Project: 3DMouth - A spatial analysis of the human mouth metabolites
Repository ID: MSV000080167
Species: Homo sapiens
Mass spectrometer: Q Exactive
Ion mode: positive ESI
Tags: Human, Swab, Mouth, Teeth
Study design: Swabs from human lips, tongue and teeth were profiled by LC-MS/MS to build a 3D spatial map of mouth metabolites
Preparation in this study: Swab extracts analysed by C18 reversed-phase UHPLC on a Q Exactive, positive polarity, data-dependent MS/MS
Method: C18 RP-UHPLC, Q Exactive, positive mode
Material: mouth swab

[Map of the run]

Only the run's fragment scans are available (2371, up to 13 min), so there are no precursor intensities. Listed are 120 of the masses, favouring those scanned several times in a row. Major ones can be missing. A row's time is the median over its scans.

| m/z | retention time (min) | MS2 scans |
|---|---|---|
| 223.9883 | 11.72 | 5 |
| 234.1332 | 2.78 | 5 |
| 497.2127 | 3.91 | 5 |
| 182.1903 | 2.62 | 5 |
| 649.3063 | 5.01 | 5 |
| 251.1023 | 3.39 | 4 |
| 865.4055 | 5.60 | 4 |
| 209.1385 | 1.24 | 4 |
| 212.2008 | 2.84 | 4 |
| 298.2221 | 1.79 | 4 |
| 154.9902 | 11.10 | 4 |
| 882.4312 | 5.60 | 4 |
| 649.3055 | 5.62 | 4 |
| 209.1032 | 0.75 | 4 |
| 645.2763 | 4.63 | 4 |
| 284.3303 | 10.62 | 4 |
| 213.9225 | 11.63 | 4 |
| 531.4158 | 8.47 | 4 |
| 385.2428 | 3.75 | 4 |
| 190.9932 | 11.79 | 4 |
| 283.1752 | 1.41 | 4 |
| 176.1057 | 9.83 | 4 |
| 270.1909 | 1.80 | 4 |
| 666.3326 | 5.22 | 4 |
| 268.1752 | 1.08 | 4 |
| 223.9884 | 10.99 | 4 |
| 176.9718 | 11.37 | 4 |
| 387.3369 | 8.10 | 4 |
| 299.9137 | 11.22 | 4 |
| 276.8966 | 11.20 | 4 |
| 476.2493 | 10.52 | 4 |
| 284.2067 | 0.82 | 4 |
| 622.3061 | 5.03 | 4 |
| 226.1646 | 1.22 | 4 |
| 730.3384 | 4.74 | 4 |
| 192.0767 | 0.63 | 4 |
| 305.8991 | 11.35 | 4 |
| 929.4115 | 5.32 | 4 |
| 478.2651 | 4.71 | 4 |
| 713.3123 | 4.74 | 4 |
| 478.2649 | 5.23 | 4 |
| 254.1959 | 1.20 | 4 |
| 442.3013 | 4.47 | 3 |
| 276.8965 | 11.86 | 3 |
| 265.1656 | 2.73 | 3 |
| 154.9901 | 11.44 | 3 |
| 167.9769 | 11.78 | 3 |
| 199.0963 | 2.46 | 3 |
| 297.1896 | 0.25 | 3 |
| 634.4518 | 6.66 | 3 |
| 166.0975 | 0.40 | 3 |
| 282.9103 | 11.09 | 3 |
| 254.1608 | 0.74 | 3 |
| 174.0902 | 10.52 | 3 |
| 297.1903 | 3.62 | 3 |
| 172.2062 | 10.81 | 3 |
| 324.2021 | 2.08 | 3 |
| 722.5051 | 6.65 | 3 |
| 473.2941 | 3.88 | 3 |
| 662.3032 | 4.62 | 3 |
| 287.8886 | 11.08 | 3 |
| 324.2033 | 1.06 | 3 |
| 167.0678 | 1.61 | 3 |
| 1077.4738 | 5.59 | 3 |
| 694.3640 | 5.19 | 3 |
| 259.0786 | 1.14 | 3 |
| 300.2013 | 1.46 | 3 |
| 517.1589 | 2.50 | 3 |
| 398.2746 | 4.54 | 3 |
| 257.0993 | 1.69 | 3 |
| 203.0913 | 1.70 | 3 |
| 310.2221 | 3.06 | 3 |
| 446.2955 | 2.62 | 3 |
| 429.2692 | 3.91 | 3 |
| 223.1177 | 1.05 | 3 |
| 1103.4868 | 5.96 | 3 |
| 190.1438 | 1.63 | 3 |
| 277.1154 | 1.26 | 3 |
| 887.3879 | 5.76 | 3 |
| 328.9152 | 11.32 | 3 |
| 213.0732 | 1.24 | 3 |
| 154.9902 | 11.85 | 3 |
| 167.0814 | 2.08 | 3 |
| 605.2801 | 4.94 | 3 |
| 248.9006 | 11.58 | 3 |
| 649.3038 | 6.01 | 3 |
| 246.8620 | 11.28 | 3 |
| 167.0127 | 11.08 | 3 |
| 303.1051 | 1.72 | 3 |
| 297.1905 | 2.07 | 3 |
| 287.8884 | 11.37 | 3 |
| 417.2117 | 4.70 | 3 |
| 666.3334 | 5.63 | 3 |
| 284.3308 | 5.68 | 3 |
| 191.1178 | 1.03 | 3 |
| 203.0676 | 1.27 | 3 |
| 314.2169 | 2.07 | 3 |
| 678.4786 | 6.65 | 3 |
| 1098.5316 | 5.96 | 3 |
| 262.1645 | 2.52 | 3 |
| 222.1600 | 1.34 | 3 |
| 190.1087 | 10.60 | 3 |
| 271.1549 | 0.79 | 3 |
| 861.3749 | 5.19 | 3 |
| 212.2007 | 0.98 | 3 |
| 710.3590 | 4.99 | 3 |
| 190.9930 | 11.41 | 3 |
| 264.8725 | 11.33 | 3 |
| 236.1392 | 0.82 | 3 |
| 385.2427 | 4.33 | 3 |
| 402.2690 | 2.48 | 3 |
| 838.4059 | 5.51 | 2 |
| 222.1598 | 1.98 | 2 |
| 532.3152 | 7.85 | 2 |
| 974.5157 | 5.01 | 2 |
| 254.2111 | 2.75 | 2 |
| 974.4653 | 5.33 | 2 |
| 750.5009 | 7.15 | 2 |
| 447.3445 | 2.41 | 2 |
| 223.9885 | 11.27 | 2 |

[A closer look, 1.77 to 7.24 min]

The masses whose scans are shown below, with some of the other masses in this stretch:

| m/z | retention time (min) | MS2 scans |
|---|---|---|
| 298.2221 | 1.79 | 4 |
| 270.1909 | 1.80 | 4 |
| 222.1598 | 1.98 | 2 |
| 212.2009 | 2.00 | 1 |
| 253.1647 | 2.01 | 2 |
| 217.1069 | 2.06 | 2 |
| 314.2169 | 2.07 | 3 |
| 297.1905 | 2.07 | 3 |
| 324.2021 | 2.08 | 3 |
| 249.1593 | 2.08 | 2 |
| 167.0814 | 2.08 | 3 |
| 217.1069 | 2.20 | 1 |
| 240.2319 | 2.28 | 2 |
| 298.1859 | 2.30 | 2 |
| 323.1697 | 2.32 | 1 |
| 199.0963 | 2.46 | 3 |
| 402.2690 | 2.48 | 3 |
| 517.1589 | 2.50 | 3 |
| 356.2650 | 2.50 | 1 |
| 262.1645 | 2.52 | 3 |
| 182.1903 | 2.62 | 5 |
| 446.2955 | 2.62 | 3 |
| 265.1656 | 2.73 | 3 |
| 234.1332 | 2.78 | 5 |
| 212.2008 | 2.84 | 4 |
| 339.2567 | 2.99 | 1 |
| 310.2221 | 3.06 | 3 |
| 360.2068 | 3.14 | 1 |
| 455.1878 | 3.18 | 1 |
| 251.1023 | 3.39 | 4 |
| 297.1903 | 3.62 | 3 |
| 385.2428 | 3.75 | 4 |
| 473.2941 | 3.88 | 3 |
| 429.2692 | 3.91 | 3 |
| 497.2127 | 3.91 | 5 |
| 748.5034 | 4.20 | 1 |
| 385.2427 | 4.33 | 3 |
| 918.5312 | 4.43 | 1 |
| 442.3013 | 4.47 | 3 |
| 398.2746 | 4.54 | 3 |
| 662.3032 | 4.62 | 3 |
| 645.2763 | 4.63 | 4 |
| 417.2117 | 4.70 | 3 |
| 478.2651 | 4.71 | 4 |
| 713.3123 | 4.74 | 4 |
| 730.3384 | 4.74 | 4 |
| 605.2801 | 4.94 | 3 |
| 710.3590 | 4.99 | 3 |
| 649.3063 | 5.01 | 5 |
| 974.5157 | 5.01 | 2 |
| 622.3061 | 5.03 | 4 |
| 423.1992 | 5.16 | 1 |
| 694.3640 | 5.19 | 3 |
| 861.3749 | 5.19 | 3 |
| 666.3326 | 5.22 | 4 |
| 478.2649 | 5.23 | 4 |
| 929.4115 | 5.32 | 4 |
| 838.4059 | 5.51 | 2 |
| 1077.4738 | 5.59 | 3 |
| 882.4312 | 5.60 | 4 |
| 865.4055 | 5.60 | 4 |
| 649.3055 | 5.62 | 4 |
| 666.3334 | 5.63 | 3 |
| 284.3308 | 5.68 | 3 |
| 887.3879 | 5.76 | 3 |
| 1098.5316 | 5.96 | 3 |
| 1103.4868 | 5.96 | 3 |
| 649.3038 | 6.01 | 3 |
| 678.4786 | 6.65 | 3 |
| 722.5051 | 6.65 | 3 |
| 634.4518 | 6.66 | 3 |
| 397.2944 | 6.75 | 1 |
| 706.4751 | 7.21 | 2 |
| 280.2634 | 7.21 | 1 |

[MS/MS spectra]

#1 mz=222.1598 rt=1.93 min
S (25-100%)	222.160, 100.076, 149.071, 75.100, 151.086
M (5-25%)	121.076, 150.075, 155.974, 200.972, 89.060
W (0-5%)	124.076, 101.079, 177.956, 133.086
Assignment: Likely formula C12H19N3O ([M+H]+, ion C12H20N3O+).
Annotated peaks:
- 222.160 C12H20N3O+ (precursor)
- 151.086 C8H11N2O+ (loss of C4H9N)
- 149.071 C8H9N2O+ (loss of C4H11N)
- 124.076 C7H10NO+ (loss of C5H10N2)
- 121.076 C7H9N2+
- 100.076 C5H10NO+
Possible structures for C12H19N3O [M+H]+ (probability):
- 0.12 3-(3-amino-4-methylphenyl)-1,1-diethylurea, CCN(CC)C(=O)Nc1ccc(C)c(N)c1
- 0.11 3-(3-amino-2-methylphenyl)-1,1-diethylurea, CCN(CC)C(=O)Nc1cccc(N)c1C
- 0.08 3-(5-amino-2-methylphenyl)-1,1-diethylurea, CCN(CC)C(=O)Nc1cc(N)ccc1C
- 0.69 something else

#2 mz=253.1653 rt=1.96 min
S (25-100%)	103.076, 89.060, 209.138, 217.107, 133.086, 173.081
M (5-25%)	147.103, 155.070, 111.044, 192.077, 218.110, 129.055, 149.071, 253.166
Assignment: Likely formula C11H24O6 ([M+H]+, ion C11H25O6+).
Annotated peaks:
- 253.166 C11H25O6+ (precursor)
- 209.138 C9H21O5+ (loss of C2H4O)
- 173.081 C8H13O4+
- 147.103 C7H15O3+
- 129.055 C6H9O3+
- 111.044 C6H7O2+
- 103.076 C5H11O2+
- 89.060 C4H9O2+
Possible structures for C11H24O6 [M+H]+ (probability):
- 0.19 2,5,8,11,14-Pentaoxahexadecan-16-ol, COCCOCCOCCOCCOCCO
- 0.81 something else

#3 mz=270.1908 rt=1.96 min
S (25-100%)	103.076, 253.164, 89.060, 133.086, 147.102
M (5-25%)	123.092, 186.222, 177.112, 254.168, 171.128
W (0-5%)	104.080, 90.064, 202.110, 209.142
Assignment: 2,5,8,11,14-Pentaoxahexadecan-16-ol, COCCOCCOCCOCCOCCO; C11H24O6, [M+NH4]+. No standard was run.
Annotated peaks:
- 253.164 C11H25O6+ (loss of NH3)
- 177.112 C8H17O4+
- 147.102 C7H15O3+ (*CCOCCOCCOC)
- 103.076 C5H11O2+ (*CCOCCOC)
- 89.060 C4H9O2+
Possible structures for C11H24O6 [M+NH4]+ (probability):
- 0.93 2,5,8,11,14-Pentaoxahexadecan-16-ol, COCCOCCOCCOCCOCCO
- 0.07 something else

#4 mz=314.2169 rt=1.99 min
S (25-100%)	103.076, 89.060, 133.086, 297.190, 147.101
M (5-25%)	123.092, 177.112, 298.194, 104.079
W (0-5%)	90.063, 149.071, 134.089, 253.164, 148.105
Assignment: Likely formula C13H28O7 ([M+NH4]+, ion C13H32NO7+). Likely class: Organooxygen compounds.
Annotated peaks:
- 297.190 C13H29O7+ (loss of NH3)
- 147.101 C7H15O3+
- 103.076 C5H11O2+
- 89.060 C4H9O2+
Possible structures for C13H28O7 [M+NH4]+ (probability):
- 0.50 hexaethylene glycol monomethyl ether, COCCOCCOCCOCCOCCOCCO
- 0.50 something else

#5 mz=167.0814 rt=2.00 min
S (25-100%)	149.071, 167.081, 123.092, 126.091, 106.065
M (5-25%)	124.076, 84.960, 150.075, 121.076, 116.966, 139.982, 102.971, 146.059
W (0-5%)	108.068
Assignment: Likely formula C8H10N2O2 ([M+H]+, ion C8H11N2O2+).
Annotated peaks:
- 167.081 C8H11N2O2+ (precursor)
- 149.071 C8H9N2O+ (loss of H2O)
- 124.076 C7H10NO+ (loss of HNCO)
- 123.092 C7H11N2+ (loss of CO2)
- 121.076 C7H9N2+ (loss of CH2O2)
- 106.065 C7H8N+ (loss of CH3NO2)

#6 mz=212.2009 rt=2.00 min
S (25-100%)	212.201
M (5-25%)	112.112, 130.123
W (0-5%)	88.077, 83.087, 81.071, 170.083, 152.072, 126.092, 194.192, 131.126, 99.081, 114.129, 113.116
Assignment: Likely formula C13H25NO ([M+H]+, ion C13H26NO+).
Annotated peaks:
- 212.201 C13H26NO+ (precursor)
- 194.192 C13H24N+ (loss of H2O)
- 130.123 C7H16NO+ (loss of C6H10)
- 126.092 C7H12NO+ (loss of C6H14)
- 114.129 C7H16N+ (loss of C6H10O)
- 112.112 C7H14N+
- 99.081 C6H11O+
- 88.077 C4H10NO+
- 83.087 C6H11+
- 81.071 C6H9+
Possible structures for C13H25NO [M+H]+ (probability):
- 0.09 N-cyclohexyl-N-methylcyclohexanamine oxide, C[N+]([O-])(C1CCCCC1)C1CCCCC1 (in silico)
- 0.07 2-[cyclohexyl(methyl)amino]cyclohexan-1-ol, CN(C1CCCCC1)C1CCCCC1O
- 0.84 something else

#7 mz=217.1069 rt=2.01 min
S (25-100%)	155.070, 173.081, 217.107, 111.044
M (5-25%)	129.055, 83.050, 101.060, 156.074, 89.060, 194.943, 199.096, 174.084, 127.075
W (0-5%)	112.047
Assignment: Composition C10H17O5+; not identified further.
Annotated peaks:
- 217.107 C10H17O5+ (precursor)
- 199.096 C10H15O4+ (loss of H2O)
- 173.081 C8H13O4+ (loss of C2H4O)
- 129.055 C6H9O3+ (loss of C4H8O2)
- 127.075 C7H11O2+ (loss of C3H6O3)
- 111.044 C6H7O2+
- 101.060 C5H9O2+
- 89.060 C4H9O2+
- 83.050 C5H7O+

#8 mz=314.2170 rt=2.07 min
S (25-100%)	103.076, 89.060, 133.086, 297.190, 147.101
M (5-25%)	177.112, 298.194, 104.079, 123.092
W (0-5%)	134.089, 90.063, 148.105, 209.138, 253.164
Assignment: Likely formula C13H28O7 ([M+NH4]+, ion C13H32NO7+).
Annotated peaks:
- 297.190 C13H29O7+ (loss of NH3)
- 147.101 C7H15O3+
- 103.076 C5H11O2+
- 89.060 C4H9O2+
Possible structures for C13H28O7 [M+NH4]+ (probability):
- 0.50 hexaethylene glycol monomethyl ether, COCCOCCOCCOCCOCCOCCO
- 0.50 something else

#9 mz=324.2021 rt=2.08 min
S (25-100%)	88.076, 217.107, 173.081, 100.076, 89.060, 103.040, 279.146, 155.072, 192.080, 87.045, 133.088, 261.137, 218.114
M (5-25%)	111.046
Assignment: Composition C14H30NO7+; not identified further.
Annotated peaks:
- 279.146 C12H23O7+ (loss of C2H7N)
- 261.137 C12H21O6+
- 173.081 C8H13O4+
- 111.046 C6H7O2+
- 103.040 C4H7O3+
- 89.060 C4H9O2+
- 87.045 C4H7O2+

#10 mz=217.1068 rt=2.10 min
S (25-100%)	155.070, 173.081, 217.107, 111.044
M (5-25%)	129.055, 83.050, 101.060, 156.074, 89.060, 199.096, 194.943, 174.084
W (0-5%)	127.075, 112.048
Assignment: Composition C10H17O5+; not identified further. Possibly formed in the source.
Annotated peaks:
- 217.107 C10H17O5+ (precursor)
- 199.096 C10H15O4+ (loss of H2O)
- 173.081 C8H13O4+ (loss of C2H4O)
- 129.055 C6H9O3+ (loss of C4H8O2)
- 127.075 C7H11O2+ (loss of C3H6O3)
- 111.044 C6H7O2+
- 101.060 C5H9O2+
- 89.060 C4H9O2+
- 83.050 C5H7O+

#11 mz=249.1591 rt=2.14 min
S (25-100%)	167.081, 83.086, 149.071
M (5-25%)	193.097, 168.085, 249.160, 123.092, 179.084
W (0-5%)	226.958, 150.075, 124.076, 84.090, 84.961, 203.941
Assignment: Likely formula C14H20N2O2 ([M+H]+, ion C14H21N2O2+).
Annotated peaks:
- 249.160 C14H21N2O2+ (precursor)
- 193.097 C10H13N2O2+ (loss of C4H8)
- 179.084 C9H11N2O2+ (loss of C5H10)
- 167.081 C8H11N2O2+ (loss of C6H10)
- 149.071 C8H9N2O+
- 123.092 C7H11N2+
- 83.086 C6H11+

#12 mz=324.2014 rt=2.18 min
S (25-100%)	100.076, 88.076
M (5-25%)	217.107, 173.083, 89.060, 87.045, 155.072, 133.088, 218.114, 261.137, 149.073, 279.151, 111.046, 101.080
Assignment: Composition C14H30NO7+; not identified further.
Annotated peaks:
- 261.137 C12H21O6+
- 111.046 C6H7O2+
- 89.060 C4H9O2+
- 87.045 C4H7O2+

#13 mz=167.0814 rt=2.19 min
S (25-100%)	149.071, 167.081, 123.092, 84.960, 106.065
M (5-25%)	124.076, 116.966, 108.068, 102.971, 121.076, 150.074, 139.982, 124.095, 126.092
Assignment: Likely formula C8H10N2O2 ([M+H]+, ion C8H11N2O2+).
Annotated peaks:
- 167.081 C8H11N2O2+ (precursor)
- 149.071 C8H9N2O+ (loss of H2O)
- 124.076 C7H10NO+ (loss of HNCO)
- 123.092 C7H11N2+ (loss of CO2)
- 121.076 C7H9N2+ (loss of CH2O2)
- 106.065 C7H8N+ (loss of CH3NO2)

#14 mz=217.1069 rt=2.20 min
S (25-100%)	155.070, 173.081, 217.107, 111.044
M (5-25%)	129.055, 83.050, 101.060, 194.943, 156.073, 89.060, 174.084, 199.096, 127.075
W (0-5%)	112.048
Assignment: Composition C10H17O5+; not identified further. Possibly formed in the source.
Annotated peaks:
- 217.107 C10H17O5+ (precursor)
- 199.096 C10H15O4+ (loss of H2O)
- 173.081 C8H13O4+ (loss of C2H4O)
- 129.055 C6H9O3+ (loss of C4H8O2)
- 127.075 C7H11O2+ (loss of C3H6O3)
- 111.044 C6H7O2+
- 101.060 C5H9O2+
- 89.060 C4H9O2+
- 83.050 C5H7O+

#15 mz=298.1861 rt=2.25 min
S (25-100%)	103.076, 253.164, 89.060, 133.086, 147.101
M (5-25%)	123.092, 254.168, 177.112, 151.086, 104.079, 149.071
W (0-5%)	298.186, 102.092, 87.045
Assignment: Likely formula C12H24O7 ([M+NH4]+, ion C12H28NO7+).
Annotated peaks:
- 298.186 C12H28NO7+ (precursor)
- 253.164 C11H25O6+ (loss of CH3NO)
- 177.112 C8H17O4+
- 147.101 C7H15O3+
- 103.076 C5H11O2+
- 89.060 C4H9O2+
Possible structures for C12H24O7 [M+NH4]+ (probability):
- 0.17 COCCOCCOCCOCCOCCOC=O
- 0.83 something else

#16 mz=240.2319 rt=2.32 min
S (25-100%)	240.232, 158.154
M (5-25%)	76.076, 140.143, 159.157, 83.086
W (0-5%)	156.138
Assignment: Likely formula C15H29NO ([M+H]+, ion C15H30NO+). Likely class: Organonitrogen compounds.
Annotated peaks:
- 240.232 C15H30NO+ (precursor)
- 158.154 C9H20NO+ (loss of C6H10)
- 140.143 C9H18N+
- 83.086 C6H11+
- 76.076 C3H10NO+
Possible structures for C15H29NO [M+H]+ (probability):
- 0.07 N-(2-cyclohexyloxypropyl)cyclohexanamine, CC(CNC1CCCCC1)OC1CCCCC1
- 0.06 1-(dicyclohexylamino)propan-2-ol, CC(O)CN(C1CCCCC1)C1CCCCC1
- 0.06 N-(2-cyclohexyloxyethyl)-N-methylcyclohexanamine, CN(CCOC1CCCCC1)C1CCCCC1
- 0.81 something else

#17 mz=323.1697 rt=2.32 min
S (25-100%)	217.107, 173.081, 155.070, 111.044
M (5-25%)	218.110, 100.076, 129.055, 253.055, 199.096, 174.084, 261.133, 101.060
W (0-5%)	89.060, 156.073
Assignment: Composition C14H27O8+; not identified further.
Annotated peaks:
- 261.133 C12H21O6+ (loss of C2H6O2)
- 217.107 C10H17O5+
- 173.081 C8H13O4+
- 129.055 C6H9O3+
- 111.044 C6H7O2+
- 101.060 C5H9O2+
- 89.060 C4H9O2+

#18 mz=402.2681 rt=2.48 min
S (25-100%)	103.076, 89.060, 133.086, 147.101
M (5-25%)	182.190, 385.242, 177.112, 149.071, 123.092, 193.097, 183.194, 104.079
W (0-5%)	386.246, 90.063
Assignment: Composition C17H40NO9+; not identified further. Likely class: Organooxygen compounds.
Annotated peaks:
- 385.242 C17H37O9+ (loss of NH3)
- 182.190 C12H24N+
- 177.112 C8H17O4+
- 147.101 C7H15O3+
- 103.076 C5H11O2+
- 89.060 C4H9O2+

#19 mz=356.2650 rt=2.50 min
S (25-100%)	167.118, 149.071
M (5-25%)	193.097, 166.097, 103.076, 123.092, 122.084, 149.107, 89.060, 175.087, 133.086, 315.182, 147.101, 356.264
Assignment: Low-mass fragments fit 89.060 C4H9O2+. No confident formula. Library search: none.

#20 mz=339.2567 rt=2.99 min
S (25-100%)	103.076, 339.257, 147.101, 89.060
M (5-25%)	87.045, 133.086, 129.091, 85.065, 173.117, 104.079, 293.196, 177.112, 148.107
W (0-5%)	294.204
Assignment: Tentative composition C16H36NO6+. The selected precursor is its M+1 isotope peak.

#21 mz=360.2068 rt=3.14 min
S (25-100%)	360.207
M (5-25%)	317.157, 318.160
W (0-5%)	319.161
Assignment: Tentative composition C16H32NaO7+. The selected precursor is its M+1 isotope peak.

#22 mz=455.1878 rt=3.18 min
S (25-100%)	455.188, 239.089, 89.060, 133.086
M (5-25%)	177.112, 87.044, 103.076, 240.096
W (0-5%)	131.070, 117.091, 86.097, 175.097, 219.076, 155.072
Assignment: Composition C20H32NaO10+; not identified further. Another ion of the same compound would help confirm this.
Annotated peaks:
- 455.188 C20H32NaO10+ (precursor)
- 177.112 C8H17O4+
- 175.097 C8H15O4+
- 131.070 C6H11O3+
- 117.091 C6H13O2+
- 103.076 C5H11O2+
- 89.060 C4H9O2+
- 87.044 C4H7O2+

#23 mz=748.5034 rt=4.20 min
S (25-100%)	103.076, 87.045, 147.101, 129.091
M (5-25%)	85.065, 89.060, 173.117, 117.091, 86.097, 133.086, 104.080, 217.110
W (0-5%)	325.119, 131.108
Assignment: Low-mass fragments fit 89.060 C4H9O2+, 87.045 C4H7O2+, 86.097 C5H12N+. Commonly read as 89.060 (polyethylene glycol unit), though other structures fit. No confident formula. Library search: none.

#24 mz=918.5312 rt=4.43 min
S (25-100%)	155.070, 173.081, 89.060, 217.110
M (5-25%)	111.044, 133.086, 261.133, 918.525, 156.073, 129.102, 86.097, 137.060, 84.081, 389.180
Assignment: Low-mass fragments fit 89.060 C4H9O2+, 86.097 C5H12N+, 84.081 C5H10N+. Commonly read as 89.060 (polyethylene glycol unit), though other structures fit. No confident formula. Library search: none.

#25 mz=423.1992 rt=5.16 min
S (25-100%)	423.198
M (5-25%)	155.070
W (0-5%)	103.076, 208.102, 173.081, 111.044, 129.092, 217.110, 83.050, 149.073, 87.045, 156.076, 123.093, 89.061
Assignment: Likely formula C20H32O8 ([M+Na]+, ion C20H32NaO8+). Another ion of the same compound would help confirm this.
Annotated peaks:
- 423.198 C20H32NaO8+ (precursor)
- 217.110 C10H17O5+
- 129.092 C7H13O2+
- 111.044 C6H7O2+
- 103.076 C5H11O2+
- 89.061 C4H9O2+
- 87.045 C4H7O2+
- 83.050 C5H7O+

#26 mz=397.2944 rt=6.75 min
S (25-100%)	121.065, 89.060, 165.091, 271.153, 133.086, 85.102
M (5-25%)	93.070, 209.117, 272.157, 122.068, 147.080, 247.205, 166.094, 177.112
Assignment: Likely formula C23H40O5 ([M+H]+, ion C23H41O5+).
Annotated peaks:
- 271.153 C14H23O5+
- 247.205 C17H27O+
- 209.117 C12H17O3+
- 165.091 C10H13O2+
- 147.080 C10H11O+
- 121.065 C8H9O+
- 93.070 C7H9+
- 85.102 C6H13+
Possible structures for C23H40O5 [M+H]+ (probability):
- 0.25 CCCCCCC(C)(C)c1ccc(OCCOCCOCCOCCO)cc1
- 0.19 nonoxynol 4, CCCCCCCCCc1ccc(OCCOCCOCCOCCO)cc1
- 0.56 something else

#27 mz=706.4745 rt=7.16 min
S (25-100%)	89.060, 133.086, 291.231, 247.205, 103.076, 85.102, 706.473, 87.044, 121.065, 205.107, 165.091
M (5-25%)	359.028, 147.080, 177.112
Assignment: Likely formula C36H64O12 ([M+NH4]+, ion C36H68NO12+).
Annotated peaks:
- 706.473 C36H68NO12+ (precursor)
- 291.231 C19H31O2+
- 247.205 C17H27O+
- 205.107 C9H17O5+
- 177.112 C8H17O4+
- 165.091 C10H13O2+
- 147.080 C10H11O+
- 121.065 C8H9O+
- 103.076 C5H11O2+
- 89.060 C4H9O2+
- 87.044 C4H7O2+
- 85.102 C6H13+
Possible structures for C36H64O12 [M+NH4]+ (probability):
- 0.25 CCCCCCCCCc1ccc(OCCOCCOCCOCCOCCOCCOCCOCCOCCOCCC(=O)O)cc1
- 0.04 CCCCCCCCCc1ccc(OCCOCCOCCOCCOCCOCCOCCOCCOCCOCC(=O)OC)cc1
- 0.71 something else

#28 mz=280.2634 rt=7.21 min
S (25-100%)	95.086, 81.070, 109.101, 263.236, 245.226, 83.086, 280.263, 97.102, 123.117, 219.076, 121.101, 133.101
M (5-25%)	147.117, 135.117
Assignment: Composition C18H34NO+; not identified further.
Annotated peaks:
- 280.263 C18H34NO+ (precursor)
- 263.236 C18H31O+ (loss of NH3)
- 245.226 C18H29+ (loss of H2O + NH3)
- 147.117 C11H15+
- 135.117 C10H15+
- 123.117 C9H15+
- 121.101 C9H13+
- 109.101 C8H13+
- 97.102 C7H13+
- 95.086 C7H11+
- 83.086 C6H11+
- 81.070 C6H9+

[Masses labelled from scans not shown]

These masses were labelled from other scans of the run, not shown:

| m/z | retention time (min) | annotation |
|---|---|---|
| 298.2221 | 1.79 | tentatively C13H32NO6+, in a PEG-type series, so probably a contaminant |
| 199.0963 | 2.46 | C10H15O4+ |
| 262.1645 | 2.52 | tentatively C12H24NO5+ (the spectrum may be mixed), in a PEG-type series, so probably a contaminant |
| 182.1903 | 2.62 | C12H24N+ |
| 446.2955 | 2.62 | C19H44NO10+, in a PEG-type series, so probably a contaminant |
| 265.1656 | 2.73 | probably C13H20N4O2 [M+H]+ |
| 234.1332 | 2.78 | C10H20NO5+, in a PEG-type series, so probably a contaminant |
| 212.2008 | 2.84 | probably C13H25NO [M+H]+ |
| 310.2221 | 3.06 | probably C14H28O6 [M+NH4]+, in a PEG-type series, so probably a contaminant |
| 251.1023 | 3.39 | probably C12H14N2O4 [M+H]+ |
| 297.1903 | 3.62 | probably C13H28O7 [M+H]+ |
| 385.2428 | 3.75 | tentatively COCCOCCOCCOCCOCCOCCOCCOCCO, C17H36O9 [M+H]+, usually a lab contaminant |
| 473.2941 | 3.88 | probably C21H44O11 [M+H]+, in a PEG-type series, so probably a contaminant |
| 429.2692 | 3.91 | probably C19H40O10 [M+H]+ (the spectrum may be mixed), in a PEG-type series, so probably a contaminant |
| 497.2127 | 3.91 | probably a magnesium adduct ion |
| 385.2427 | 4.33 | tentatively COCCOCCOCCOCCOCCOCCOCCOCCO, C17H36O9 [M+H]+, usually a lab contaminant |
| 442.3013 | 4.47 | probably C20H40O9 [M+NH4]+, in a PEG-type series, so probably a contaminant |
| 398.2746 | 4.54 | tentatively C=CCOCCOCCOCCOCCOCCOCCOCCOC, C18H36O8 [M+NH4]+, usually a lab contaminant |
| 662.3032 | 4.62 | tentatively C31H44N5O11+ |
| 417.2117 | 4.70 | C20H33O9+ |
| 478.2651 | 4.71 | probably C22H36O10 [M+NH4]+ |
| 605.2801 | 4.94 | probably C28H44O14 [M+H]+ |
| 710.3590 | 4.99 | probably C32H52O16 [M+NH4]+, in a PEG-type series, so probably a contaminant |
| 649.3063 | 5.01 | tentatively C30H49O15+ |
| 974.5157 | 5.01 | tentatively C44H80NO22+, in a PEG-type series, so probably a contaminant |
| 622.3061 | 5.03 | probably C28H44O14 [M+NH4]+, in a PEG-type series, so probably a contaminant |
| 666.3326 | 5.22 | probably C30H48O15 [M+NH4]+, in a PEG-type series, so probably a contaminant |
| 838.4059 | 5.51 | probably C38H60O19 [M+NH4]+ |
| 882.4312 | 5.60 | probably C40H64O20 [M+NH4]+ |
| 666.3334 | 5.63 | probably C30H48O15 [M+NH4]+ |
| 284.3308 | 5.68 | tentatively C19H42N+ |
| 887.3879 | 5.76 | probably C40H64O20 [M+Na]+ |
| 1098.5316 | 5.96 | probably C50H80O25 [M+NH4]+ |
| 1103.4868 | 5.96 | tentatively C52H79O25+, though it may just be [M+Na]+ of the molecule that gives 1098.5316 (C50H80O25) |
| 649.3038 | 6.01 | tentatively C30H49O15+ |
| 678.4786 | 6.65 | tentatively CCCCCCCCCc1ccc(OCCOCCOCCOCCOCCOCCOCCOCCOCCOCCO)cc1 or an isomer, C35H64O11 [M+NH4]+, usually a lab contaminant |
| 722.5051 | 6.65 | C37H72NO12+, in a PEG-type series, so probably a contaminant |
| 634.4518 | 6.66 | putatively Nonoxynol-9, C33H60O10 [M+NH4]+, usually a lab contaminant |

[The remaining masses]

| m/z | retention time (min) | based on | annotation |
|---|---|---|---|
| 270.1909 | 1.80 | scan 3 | 2,5,8,11,14-Pentaoxahexadecan-16-ol, C11H24O6 [M+NH4]+, usually a lab contaminant |
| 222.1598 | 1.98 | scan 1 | probably C12H19N3O [M+H]+ |
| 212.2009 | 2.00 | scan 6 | probably C13H25NO [M+H]+ |
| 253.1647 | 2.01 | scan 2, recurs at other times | probably C11H24O6 [M+H]+ (perhaps background, or a peak's tail) |
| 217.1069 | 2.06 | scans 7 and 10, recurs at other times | C10H17O5+ (perhaps background, or a peak's tail) |
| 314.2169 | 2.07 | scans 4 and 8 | probably C13H28O7 [M+NH4]+, in a PEG-type series, so probably a contaminant |
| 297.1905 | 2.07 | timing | probably [M+H]+ of the molecule that gives 314.2169 (C13H28O7), in a PEG-type series, so probably a contaminant |
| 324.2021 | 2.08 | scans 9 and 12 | C14H30NO7+ |
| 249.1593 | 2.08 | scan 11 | probably C14H20N2O2 [M+H]+ |
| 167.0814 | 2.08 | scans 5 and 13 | probably C8H10N2O2 [M+H]+ |
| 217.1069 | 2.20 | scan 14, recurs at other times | C10H17O5+ (perhaps background, or a peak's tail) |
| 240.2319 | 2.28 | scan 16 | probably C15H29NO [M+H]+ |
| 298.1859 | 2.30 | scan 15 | probably C12H24O7 [M+NH4]+, in a PEG-type series, so probably a contaminant |
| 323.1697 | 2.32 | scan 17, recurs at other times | C14H27O8+ (perhaps background, or a peak's tail) |
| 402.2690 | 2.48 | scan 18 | C17H40NO9+, in a PEG-type series, so probably a contaminant |
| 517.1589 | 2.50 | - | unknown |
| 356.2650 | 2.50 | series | likely a PEG-type polymer or detergent, one of a series 44.026 Da apart in neutral mass |
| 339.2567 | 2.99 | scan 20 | perhaps an isotope peak of C16H36NO6+ |
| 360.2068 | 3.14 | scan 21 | perhaps an isotope peak of C16H32NaO7+ |
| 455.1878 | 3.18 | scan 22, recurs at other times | probably C20H32NaO10+ (perhaps background, or a peak's tail) |
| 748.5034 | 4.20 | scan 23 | unknown |
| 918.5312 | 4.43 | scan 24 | unknown |
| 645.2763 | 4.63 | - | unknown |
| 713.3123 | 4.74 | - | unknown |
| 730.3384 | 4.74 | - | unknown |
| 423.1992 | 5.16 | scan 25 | probably C20H32O8 [M+Na]+ |
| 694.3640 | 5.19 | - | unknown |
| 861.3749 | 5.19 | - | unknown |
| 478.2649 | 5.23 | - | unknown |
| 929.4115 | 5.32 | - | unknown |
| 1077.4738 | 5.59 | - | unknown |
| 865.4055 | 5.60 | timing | probably [M+H]+ of the molecule that gives 882.4312 (C40H64O20) |
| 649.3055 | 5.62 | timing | probably [M+H]+ of the molecule that gives 666.3334 (C30H48O15) |
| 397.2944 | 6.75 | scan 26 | probably C23H40O5 [M+H]+, in a PEG-type series, so probably a contaminant |
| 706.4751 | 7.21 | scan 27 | probably C36H64O12 [M+NH4]+, in a PEG-type series, so probably a contaminant |
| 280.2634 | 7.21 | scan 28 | C18H34NO+ |

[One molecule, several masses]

- At 2.07 min, 2 masses probably come from one molecule, C13H28O7, in a PEG-type series, so probably a contaminant: 314.2169 [M+NH4]+ and 297.1905 [M+H]+.
- At 5.60 min, 2 masses probably come from one molecule, C40H64O20: 882.4312 [M+NH4]+ and 865.4055 [M+H]+.
- At 5.63 min, 2 masses probably come from one molecule, C30H48O15: 666.3334 [M+NH4]+ and 649.3055 [M+H]+.